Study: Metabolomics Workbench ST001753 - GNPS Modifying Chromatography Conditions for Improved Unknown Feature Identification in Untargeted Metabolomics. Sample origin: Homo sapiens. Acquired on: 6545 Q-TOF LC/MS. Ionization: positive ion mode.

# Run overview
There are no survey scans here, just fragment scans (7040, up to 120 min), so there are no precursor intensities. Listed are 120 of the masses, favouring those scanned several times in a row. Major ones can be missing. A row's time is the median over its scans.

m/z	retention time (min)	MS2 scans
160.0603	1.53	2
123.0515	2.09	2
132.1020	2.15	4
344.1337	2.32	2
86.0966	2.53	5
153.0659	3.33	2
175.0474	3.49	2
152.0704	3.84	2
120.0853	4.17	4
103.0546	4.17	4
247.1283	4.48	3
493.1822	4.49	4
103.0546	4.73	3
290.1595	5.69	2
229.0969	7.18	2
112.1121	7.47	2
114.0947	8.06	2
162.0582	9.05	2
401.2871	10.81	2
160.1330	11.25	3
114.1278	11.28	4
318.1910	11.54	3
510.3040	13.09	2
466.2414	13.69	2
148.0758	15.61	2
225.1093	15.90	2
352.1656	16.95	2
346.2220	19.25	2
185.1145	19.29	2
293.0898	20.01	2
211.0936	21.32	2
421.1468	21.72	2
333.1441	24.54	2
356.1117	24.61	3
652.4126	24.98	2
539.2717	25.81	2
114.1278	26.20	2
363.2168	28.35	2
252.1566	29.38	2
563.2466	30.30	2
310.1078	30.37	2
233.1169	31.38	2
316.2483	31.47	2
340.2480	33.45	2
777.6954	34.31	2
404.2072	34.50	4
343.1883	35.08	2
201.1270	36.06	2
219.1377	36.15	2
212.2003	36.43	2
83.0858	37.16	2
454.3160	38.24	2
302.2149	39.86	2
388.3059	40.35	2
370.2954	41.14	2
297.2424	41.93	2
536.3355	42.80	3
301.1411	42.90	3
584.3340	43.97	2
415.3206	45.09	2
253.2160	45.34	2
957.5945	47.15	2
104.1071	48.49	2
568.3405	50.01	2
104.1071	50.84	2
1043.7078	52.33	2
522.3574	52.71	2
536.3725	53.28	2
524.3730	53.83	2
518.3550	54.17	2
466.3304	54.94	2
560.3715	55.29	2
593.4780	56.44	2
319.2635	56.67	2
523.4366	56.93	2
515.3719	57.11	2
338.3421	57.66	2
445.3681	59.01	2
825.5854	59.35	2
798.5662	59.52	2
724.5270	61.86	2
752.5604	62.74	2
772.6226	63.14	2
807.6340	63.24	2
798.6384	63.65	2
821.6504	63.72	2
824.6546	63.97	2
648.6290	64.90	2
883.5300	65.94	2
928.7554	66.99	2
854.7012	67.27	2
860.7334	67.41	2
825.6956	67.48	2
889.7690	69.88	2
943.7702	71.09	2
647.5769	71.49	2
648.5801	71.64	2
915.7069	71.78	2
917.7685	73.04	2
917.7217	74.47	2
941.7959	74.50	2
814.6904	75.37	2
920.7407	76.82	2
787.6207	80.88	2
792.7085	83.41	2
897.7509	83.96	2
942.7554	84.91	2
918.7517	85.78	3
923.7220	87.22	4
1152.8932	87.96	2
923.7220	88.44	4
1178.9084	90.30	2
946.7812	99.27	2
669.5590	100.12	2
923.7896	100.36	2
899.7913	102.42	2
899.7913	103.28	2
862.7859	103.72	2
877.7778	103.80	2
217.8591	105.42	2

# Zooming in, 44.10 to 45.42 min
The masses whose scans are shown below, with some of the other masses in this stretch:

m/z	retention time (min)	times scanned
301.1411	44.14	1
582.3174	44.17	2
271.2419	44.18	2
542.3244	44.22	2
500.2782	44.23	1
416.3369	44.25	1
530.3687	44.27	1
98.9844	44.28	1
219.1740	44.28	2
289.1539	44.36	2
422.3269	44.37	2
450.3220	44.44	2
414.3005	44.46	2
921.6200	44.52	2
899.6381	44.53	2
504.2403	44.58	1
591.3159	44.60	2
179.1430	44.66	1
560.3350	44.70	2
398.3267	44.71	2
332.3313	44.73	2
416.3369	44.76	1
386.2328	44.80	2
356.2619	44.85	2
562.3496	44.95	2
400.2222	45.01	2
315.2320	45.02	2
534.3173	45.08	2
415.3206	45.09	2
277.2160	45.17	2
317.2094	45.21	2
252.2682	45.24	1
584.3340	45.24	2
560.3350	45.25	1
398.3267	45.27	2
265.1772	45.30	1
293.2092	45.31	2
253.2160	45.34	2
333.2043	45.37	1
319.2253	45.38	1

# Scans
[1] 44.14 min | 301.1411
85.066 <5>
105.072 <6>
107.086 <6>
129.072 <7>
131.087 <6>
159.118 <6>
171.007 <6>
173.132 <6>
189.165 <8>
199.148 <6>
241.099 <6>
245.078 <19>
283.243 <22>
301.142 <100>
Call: Tentative composition C16H22NaO4+.

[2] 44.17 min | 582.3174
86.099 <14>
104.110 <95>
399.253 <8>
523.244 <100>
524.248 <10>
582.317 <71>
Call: A weak lead: PC 20:3, C28H50NO8P, [M+Na]+.

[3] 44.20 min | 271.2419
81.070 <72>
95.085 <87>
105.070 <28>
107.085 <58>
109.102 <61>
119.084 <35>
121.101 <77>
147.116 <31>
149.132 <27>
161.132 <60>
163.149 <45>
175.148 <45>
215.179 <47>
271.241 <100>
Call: The ion is C20H31+. (p = 1.00).
Assigned peaks: 81.070 C6H9+; 95.085 C7H11+; 105.070 C8H9+; 107.085 C8H11+; 109.102 C8H13+; 119.084 C9H11+; 121.101 C9H13+; 147.116 C11H15+; 149.132 C11H17+; 161.132 C12H17+; 175.148 C13H19+ loss of C7H12; 215.179 C16H23+ loss of C4H8; 271.241 precursor

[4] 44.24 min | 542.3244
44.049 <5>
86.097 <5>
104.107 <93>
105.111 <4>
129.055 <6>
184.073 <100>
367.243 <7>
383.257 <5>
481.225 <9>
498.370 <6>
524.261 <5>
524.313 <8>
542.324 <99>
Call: lysophosphatidylcholine; LPC 20:5; C28H48NO7P; [M+H]+.
Assigned peaks: 44.049 C2H6N+; 86.097 C5H12N+; 104.107 C5H14NO+; 129.055 C6H9O3+; 184.073 C5H15NO4P+; 383.257 C25H35O3+; 524.313 C28H47NO6P+ loss of H2O; 542.324 precursor

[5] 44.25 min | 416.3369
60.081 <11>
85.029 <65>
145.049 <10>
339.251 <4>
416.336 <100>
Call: Lipid: CAR 16:0;O (C23H45NO5, [M+H]+). The places of the oxygens and of any double bond are not determined.
Assigned peaks: 60.081 C3H10N+; 85.029 C4H5O2+; 145.049 C6H9O4+; 339.251 C20H35O4+; 416.336 precursor

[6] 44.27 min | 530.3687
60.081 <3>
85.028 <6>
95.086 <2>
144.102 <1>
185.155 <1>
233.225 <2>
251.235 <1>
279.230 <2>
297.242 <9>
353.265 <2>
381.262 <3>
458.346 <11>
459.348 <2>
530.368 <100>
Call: By mass alone: 144.102 C7H14NO2+, 95.086 C7H11+, 85.028 C4H5O2+, 60.081 C3H10N+. Commonly read as 85.028 (the acylcarnitine marker), though other structures fit. No formula scored well. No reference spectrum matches.

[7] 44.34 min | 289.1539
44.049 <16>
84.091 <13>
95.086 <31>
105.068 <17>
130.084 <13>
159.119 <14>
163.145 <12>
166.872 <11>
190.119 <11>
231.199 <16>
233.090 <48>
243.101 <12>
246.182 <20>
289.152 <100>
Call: Losses from the precursor: C4H8 to 233.090. By mass alone: 95.086 C7H11+, 44.049 C2H6N+. No formula scored well. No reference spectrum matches.

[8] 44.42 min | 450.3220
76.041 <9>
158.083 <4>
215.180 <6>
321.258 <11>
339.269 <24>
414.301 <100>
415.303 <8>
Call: Putatively glycodeoxycholic acid (C26H43NO5, [M+H]+): CC(CCC(=O)NCC(=O)O)C1CCC2C3CCC4CC(O)CCC4(C)C3CC(O)C12C No standard was run, so an isomer is possible. Compound class: Steroids and steroid derivatives.
Assigned peaks: 321.258 C24H33+; 339.269 C24H35O+; 414.301 C26H40NO3+ loss of 2 H2O

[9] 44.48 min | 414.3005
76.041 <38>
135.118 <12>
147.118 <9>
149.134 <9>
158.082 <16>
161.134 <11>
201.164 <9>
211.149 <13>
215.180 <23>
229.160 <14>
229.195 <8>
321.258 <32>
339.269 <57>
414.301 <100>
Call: The ion is C26H40NO3+. This scan alone may not settle the call.

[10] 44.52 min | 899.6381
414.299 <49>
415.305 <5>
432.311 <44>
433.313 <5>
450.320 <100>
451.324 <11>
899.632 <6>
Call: The ion is C52H87N2O10+. (p = 1.00). Likely class: Steroids and steroid derivatives.
Assigned peaks: 414.299 C26H40NO3+; 432.311 C26H42NO4+; 450.320 C26H44NO5+; 899.632 precursor

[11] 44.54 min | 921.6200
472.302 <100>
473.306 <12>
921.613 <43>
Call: The ion is C52H86N2NaO10+. (p = 0.99). Likely class: Steroids and steroid derivatives.
Assigned peaks: 472.302 C26H43NNaO5+; 921.613 precursor

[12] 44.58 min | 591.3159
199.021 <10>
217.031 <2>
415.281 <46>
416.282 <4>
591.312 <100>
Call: Likely formula C30H48O10 ([M+Na]+, ion C30H48NaO10+). (p = 0.96). Likely class: Steroids and steroid derivatives.
Chance of each structure for C30H48O10 [M+Na]+: 0.18 chenodeoxycholoyl-24-O-(beta-glucuronate), CC(CCC(=O)OC1OC(C(=O)O)C(O)C(O)C1O)C1CCC2C3C(O)CC4CC(O)CCC4(C)C3CCC12C; 0.10 hyodeoxycholate 6-O-(beta-glucuronate), CC(CCC(=O)O)C1CCC2C3CC(OC4OC(C(=O)O)C(O)C(O)C4O)C4CC(O)CCC4(C)C3CCC12C; 0.07 CC(CCC(=O)O)C1CCC2C3C(O)CC4CC(OC5OC(C(=O)O)C(O)C(O)C5O)CCC4(C)C3CCC12C; 0.07 deoxycholoyl-24-O-(beta-glucuronate), CC(CCC(=O)OC1OC(C(=O)O)C(O)C(O)C1O)C1CCC2C3CCC4CC(O)CCC4(C)C3CC(O)C12C; 0.58 other
Assigned peaks: 199.021 C6H8NaO6+; 217.031 C6H10NaO7+; 415.281 C24H40NaO4+; 591.312 precursor

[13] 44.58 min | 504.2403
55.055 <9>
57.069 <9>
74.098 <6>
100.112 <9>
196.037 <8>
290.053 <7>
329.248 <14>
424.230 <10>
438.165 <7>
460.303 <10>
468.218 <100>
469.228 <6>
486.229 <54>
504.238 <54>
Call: Losses from the precursor: H2O to 486.229, 2 H2O to 468.218. By mass alone: 100.112 C6H14N+, 55.055 C4H7+. No formula scored well. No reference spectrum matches.

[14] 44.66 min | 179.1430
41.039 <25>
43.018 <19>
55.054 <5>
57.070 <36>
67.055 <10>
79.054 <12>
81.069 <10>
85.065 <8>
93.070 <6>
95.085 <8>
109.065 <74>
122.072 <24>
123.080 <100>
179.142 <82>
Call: The ion is C12H19O+. (p = 1.00).
Assigned peaks: 41.039 C3H5+; 43.018 C2H3O+; 55.054 C4H7+; 57.070 C4H9+; 67.055 C5H7+; 79.054 C6H7+; 81.069 C6H9+ loss of C6H10O; 85.065 C5H9O+ loss of C7H10; 93.070 C7H9+ loss of C5H10O; 95.085 C7H11+ loss of C5H8O; 109.065 C7H9O+ loss of C5H10; 122.072 C8H10O+•; 123.080 C8H11O+ loss of C4H8; 179.142 precursor

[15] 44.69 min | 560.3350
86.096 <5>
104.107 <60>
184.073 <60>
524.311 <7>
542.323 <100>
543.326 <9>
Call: Probably LPC 20:4;O, C28H50NO8P, as [M+H]+. (p = 0.81).
Assigned peaks: 86.096 C5H12N+; 104.107 C5H14NO+; 184.073 C5H15NO4P+; 524.311 C28H47NO6P+ loss of 2 H2O; 542.323 C28H49NO7P+ loss of H2O

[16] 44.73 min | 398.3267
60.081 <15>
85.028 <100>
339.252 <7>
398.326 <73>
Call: Lipid: CAR 16:1 (C23H43NO4, [M+H]+).
Assigned peaks: 60.081 C3H10N+; 85.028 C4H5O2+; 339.252 C20H35O4+ loss of C3H9N; 398.326 precursor

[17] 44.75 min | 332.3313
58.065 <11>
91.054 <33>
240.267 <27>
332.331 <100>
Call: [M]+ of C23H42N: Benzyl-dimethyl-tetradecylammonium, CCCCCCCCCCCCCC[N+](C)(C)Cc1ccccc1, or an isomer much like it. (p = 0.97). Likely class: Benzene and substituted derivatives.
Assigned peaks: 58.065 C3H8N+; 91.054 C7H7+; 240.267 C16H34N+ loss of C7H8; 332.331 precursor

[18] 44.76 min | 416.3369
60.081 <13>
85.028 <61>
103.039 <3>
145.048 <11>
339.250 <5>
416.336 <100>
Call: Fragments are those of a acylcarnitine. Mass fits CAR 16:0;O, C23H45NO5, as [M+H]+.
Assigned peaks: 60.081 C3H10N+; 85.028 C4H5O2+; 103.039 C4H7O3+; 145.048 C6H9O4+; 416.336 precursor

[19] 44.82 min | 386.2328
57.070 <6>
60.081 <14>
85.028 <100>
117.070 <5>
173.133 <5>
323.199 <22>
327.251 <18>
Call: Likely formula C23H28O4 ([M+NH4]+, ion C23H32NO4+). This scan alone may not settle the call. (p = 0.91).
Chance of each structure for C23H28O4 [M+NH4]+: 0.48 CC(C(=O)O)c1ccc(CCCCCc2ccc(C(C)C(=O)O)cc2)cc1; 0.08 2-[4-[7-[4-(carboxymethyl)phenyl]heptyl]phenyl]acetic acid, O=C(O)Cc1ccc(CCCCCCCc2ccc(CC(=O)O)cc2)cc1; 0.04 CC(C(=O)O)c1ccc(CC(C)(C)Cc2ccc(C(C)C(=O)O)cc2)cc1; 0.40 other
Assigned peaks: 57.070 C4H9+; 85.028 C4H5O2+; 117.070 C9H9+; 173.133 C13H17+; 323.199 C22H27O2+ loss of CH5NO2

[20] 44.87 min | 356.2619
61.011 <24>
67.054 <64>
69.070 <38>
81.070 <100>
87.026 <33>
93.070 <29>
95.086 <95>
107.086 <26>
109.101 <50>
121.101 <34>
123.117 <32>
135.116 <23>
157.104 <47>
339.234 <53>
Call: Best formula C20H37NO2S as [M+H]+; not identified further.
Assigned peaks: 61.011 C2H5S+; 67.054 C5H7+; 69.070 C5H9+; 81.070 C6H9+; 87.026 C4H7S+; 93.070 C7H9+; 95.086 C7H11+; 107.086 C8H11+; 109.101 C8H13+; 121.101 C9H13+; 123.117 C9H15+; 135.116 C10H15+; 157.104 C9H17S+; 339.234 C20H35O2S+ loss of NH3

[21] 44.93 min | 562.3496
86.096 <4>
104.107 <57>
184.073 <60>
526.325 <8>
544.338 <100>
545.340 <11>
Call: Probably PC 20:2, C28H52NO8P, as [M+H]+. (p = 0.78).
Assigned peaks: 86.096 C5H12N+; 104.107 C5H14NO+; 184.073 C5H15NO4P+; 544.338 C28H51NO7P+ loss of H2O

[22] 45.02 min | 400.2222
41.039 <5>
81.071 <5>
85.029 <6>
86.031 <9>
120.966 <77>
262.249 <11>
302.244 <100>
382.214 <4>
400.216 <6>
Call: A weak lead: SPBP 18:2;O2, C18H36NO5P, [M+Na]+. (p = 0.76).
Assigned peaks: 41.039 C3H5+; 81.071 C6H9+; 85.029 C4H5O2+; 262.249 C16H33NNa+; 302.244 C18H33NNaO+ loss of H3PO4

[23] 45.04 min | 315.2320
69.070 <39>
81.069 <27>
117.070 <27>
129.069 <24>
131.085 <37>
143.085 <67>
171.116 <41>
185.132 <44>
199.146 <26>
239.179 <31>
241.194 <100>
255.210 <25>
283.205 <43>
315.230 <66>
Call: The ion is C21H31O2+. (p = 1.00).
Assigned peaks: 69.070 C5H9+; 81.069 C6H9+; 117.070 C9H9+; 129.069 C10H9+; 131.085 C10H11+; 143.085 C11H11+; 171.116 C13H15+; 185.132 C14H17+; 239.179 C18H23+ loss of C3H8O2; 241.194 C18H25+ loss of C3H6O2; 255.210 C19H27+ loss of C2H4O2; 283.205 C20H27O+ loss of CH4O; 315.230 precursor

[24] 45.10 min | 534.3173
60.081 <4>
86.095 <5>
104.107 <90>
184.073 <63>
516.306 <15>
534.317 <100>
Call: Probably PC 18:2, C26H48NO8P, as [M+H]+. (p = 0.88).
Assigned peaks: 60.081 C3H10N+; 86.095 C5H12N+; 104.107 C5H14NO+; 184.073 C5H15NO4P+; 516.306 C26H47NO7P+ loss of H2O; 534.317 precursor

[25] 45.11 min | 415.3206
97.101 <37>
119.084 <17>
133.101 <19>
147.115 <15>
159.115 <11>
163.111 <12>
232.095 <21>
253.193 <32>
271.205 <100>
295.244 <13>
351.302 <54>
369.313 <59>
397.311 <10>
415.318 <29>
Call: Likely formula C27H42O3 ([M+H]+, ion C27H43O3+). (p = 0.84).
Chance of each structure for C27H42O3 [M+H]+: 0.07 CC1CCC(C(C)C2CCC3C4CC=C5CC(O)CCC5(C)C4CCC23C)OC1=O; 0.04 CC(C)CC=CC(C(=O)O)C1CCC2C3CC=C4CC(O)CCC4(C)C3CCC12C (in silico); 0.89 other
Assigned peaks: 97.101 C7H13+; 133.101 C10H13+; 163.111 C11H15O+; 271.205 C19H27O+; 351.302 C26H39+ loss of CH2O2 + H2O; 397.311 C27H41O2+ loss of H2O; 415.318 precursor

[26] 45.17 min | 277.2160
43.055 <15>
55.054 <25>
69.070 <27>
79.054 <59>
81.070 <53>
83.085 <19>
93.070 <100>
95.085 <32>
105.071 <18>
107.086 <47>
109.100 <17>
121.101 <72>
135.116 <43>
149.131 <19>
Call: The ion is C18H29O2+. (p = 1.00).
Assigned peaks: 43.055 C3H7+; 55.054 C4H7+; 69.070 C5H9+; 79.054 C6H7+; 81.070 C6H9+; 83.085 C6H11+; 93.070 C7H9+; 95.085 C7H11+; 105.071 C8H9+; 107.086 C8H11+; 109.100 C8H13+; 121.101 C9H13+; 135.116 C10H15+

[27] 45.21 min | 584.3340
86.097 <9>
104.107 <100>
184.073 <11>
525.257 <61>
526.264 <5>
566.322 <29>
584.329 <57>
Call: Losses from the precursor: H2O to 566.322. By mass alone: 104.107 C5H14NO+, 86.097 C5H12N+. Commonly read as 104.107 (choline), though other structures fit. Tentative formulas, best first: C32H46N3O7+, score 0.13. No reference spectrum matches.

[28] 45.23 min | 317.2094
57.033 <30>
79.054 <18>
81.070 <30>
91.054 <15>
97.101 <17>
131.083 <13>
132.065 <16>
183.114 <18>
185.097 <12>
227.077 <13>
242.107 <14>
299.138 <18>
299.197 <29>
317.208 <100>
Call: Tentative composition C18H30NaO3+. (p = 0.68).
Assigned peaks: 57.033 C3H5O+; 79.054 C6H7+; 81.070 C6H9+; 91.054 C7H7+; 97.101 C7H13+; 299.197 C18H28NaO2+ loss of H2O; 317.208 precursor

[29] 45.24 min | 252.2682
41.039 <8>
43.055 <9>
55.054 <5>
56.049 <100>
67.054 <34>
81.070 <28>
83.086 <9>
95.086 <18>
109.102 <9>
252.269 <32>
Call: The ion is C17H34N+. (p = 0.99).
Assigned peaks: 41.039 C3H5+; 43.055 C3H7+; 55.054 C4H7+; 56.049 C3H6N+; 67.054 C5H7+; 81.070 C6H9+; 83.086 C6H11+; 95.086 C7H11+; 252.269 precursor

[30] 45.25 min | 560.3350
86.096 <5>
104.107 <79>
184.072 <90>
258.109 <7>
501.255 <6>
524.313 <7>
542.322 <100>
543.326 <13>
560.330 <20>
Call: Probably LPC 20:4;O, C28H50NO8P, as [M+H]+. (p = 0.80).
Assigned peaks: 86.096 C5H12N+; 104.107 C5H14NO+; 184.072 C5H15NO4P+; 258.109 C8H21NO6P+; 524.313 C28H47NO6P+ loss of 2 H2O; 542.322 C28H49NO7P+ loss of H2O; 560.330 precursor

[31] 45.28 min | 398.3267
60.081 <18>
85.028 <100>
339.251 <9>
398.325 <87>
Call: [M+H]+ of CAR 16:1, C23H43NO4 (rule-based lipid annotation).
Assigned peaks: 60.081 C3H10N+; 85.028 C4H5O2+; 339.251 C20H35O4+ loss of C3H9N; 398.325 precursor

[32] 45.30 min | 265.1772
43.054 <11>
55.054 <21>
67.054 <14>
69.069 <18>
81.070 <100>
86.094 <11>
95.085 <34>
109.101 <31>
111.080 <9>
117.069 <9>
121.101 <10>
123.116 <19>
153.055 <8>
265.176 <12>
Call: By mass alone: 123.116 C9H15+, 109.101 C8H13+, 95.085 C7H11+, 81.070 C6H9+, 69.069 C5H9+, 67.054 C5H7+, 55.054 C4H7+, 43.054 C3H7+. No formula scored well. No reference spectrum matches.

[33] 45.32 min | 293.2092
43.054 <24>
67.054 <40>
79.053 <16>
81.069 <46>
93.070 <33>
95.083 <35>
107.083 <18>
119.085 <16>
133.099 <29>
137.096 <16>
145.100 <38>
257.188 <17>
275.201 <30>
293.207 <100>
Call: Losses from the precursor: 2 H2O to 257.188. By mass alone: 145.100 C11H13+, 119.085 C9H11+, 93.070 C7H9+, 81.069 C6H9+, 67.054 C5H7+, 43.054 C3H7+. Tentative formulas, best first: C16H30NaO3+, score 0.11. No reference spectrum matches.

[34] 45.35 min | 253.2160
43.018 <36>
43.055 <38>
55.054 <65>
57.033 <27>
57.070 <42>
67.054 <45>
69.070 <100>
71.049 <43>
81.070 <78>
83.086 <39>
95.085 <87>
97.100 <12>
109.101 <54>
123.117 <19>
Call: The ion is C16H29O2+. (p = 1.00). Likely class: Fatty Acyls.
Assigned peaks: 43.018 C2H3O+; 43.055 C3H7+; 55.054 C4H7+; 57.033 C3H5O+; 57.070 C4H9+; 67.054 C5H7+; 69.070 C5H9+; 71.049 C4H7O+; 81.070 C6H9+; 83.086 C6H11+; 95.085 C7H11+; 97.100 C7H13+; 109.101 C8H13+; 123.117 C9H15+

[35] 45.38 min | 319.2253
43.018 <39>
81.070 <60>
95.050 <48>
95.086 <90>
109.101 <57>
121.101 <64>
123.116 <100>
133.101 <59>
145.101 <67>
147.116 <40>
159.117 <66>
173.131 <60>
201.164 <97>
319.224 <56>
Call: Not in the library, but it fragments like 2-Androstenone (CC12CCC3C(CCC4CC=CCC43C)C1CCC2=O) offset by +46.0055 = +CH2O2. Likely C20H30O3, observed as [M+H]+. The link is tentative.
Assigned peaks: 81.070 C6H9+; 95.086 C7H11+; 109.101 C8H13+; 121.101 C9H13+; 123.116 C9H15+; 133.101 C10H13+; 145.101 C11H13+; 147.116 C11H15+; 159.117 C12H15+; 173.131 C13H17+; 201.164 C15H21+; 319.224 precursor

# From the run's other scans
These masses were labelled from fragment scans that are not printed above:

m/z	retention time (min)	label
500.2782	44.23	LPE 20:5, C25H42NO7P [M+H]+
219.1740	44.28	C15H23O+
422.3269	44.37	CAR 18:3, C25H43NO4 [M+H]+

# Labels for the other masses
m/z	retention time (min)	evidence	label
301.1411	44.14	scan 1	tentatively C16H22NaO4+
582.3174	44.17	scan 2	tentatively PC 20:3, C28H50NO8P [M+Na]+
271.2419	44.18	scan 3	C20H31+
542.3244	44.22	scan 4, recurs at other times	LPC 20:5, C28H48NO7P [M+H]+ (perhaps background, or a peak's tail)
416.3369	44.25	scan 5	CAR 16:0;O, C23H45NO5 [M+H]+
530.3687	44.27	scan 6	unassigned
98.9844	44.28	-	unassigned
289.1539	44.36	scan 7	unassigned
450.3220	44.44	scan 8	putatively glycodeoxycholic acid, C26H43NO5 [M+H]+
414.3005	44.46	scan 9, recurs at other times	probably C26H40NO3+ (perhaps background, or a peak's tail)
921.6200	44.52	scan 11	C52H86N2NaO10+
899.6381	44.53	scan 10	C52H87N2O10+
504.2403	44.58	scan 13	unassigned
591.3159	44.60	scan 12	probably C30H48O10 [M+Na]+
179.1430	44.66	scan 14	C12H19O+
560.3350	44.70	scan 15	likely LPC 20:4;O, C28H50NO8P [M+H]+
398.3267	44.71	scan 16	CAR 16:1, C23H43NO4 [M+H]+
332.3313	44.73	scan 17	Benzyl-dimethyl-tetradecylammonium or an isomer, C23H42N [M]+, usually a lab contaminant
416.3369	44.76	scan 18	CAR 16:0;O, C23H45NO5 [M+H]+
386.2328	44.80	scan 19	probably C23H28O4 [M+NH4]+
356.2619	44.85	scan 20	probably C20H37NO2S [M+H]+
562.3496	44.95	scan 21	likely PC 20:2, C28H52NO8P [M+H]+
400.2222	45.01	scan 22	tentatively SPBP 18:2;O2, C18H36NO5P [M+Na]+
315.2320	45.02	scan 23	C21H31O2+
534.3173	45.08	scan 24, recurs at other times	likely PC 18:2, C26H48NO8P [M+H]+ (perhaps background, or a peak's tail)
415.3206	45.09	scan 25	probably C27H42O3 [M+H]+
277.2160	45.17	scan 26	C18H29O2+
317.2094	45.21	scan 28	tentatively C18H30NaO3+
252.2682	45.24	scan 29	C17H34N+
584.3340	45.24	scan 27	unassigned
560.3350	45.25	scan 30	likely LPC 20:4;O, C28H50NO8P [M+H]+
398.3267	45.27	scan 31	CAR 16:1, C23H43NO4 [M+H]+
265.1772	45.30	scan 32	unassigned
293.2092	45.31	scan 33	unassigned
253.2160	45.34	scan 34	C16H29O2+
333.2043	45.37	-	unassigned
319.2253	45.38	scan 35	probably C20H30O3 [M+H]+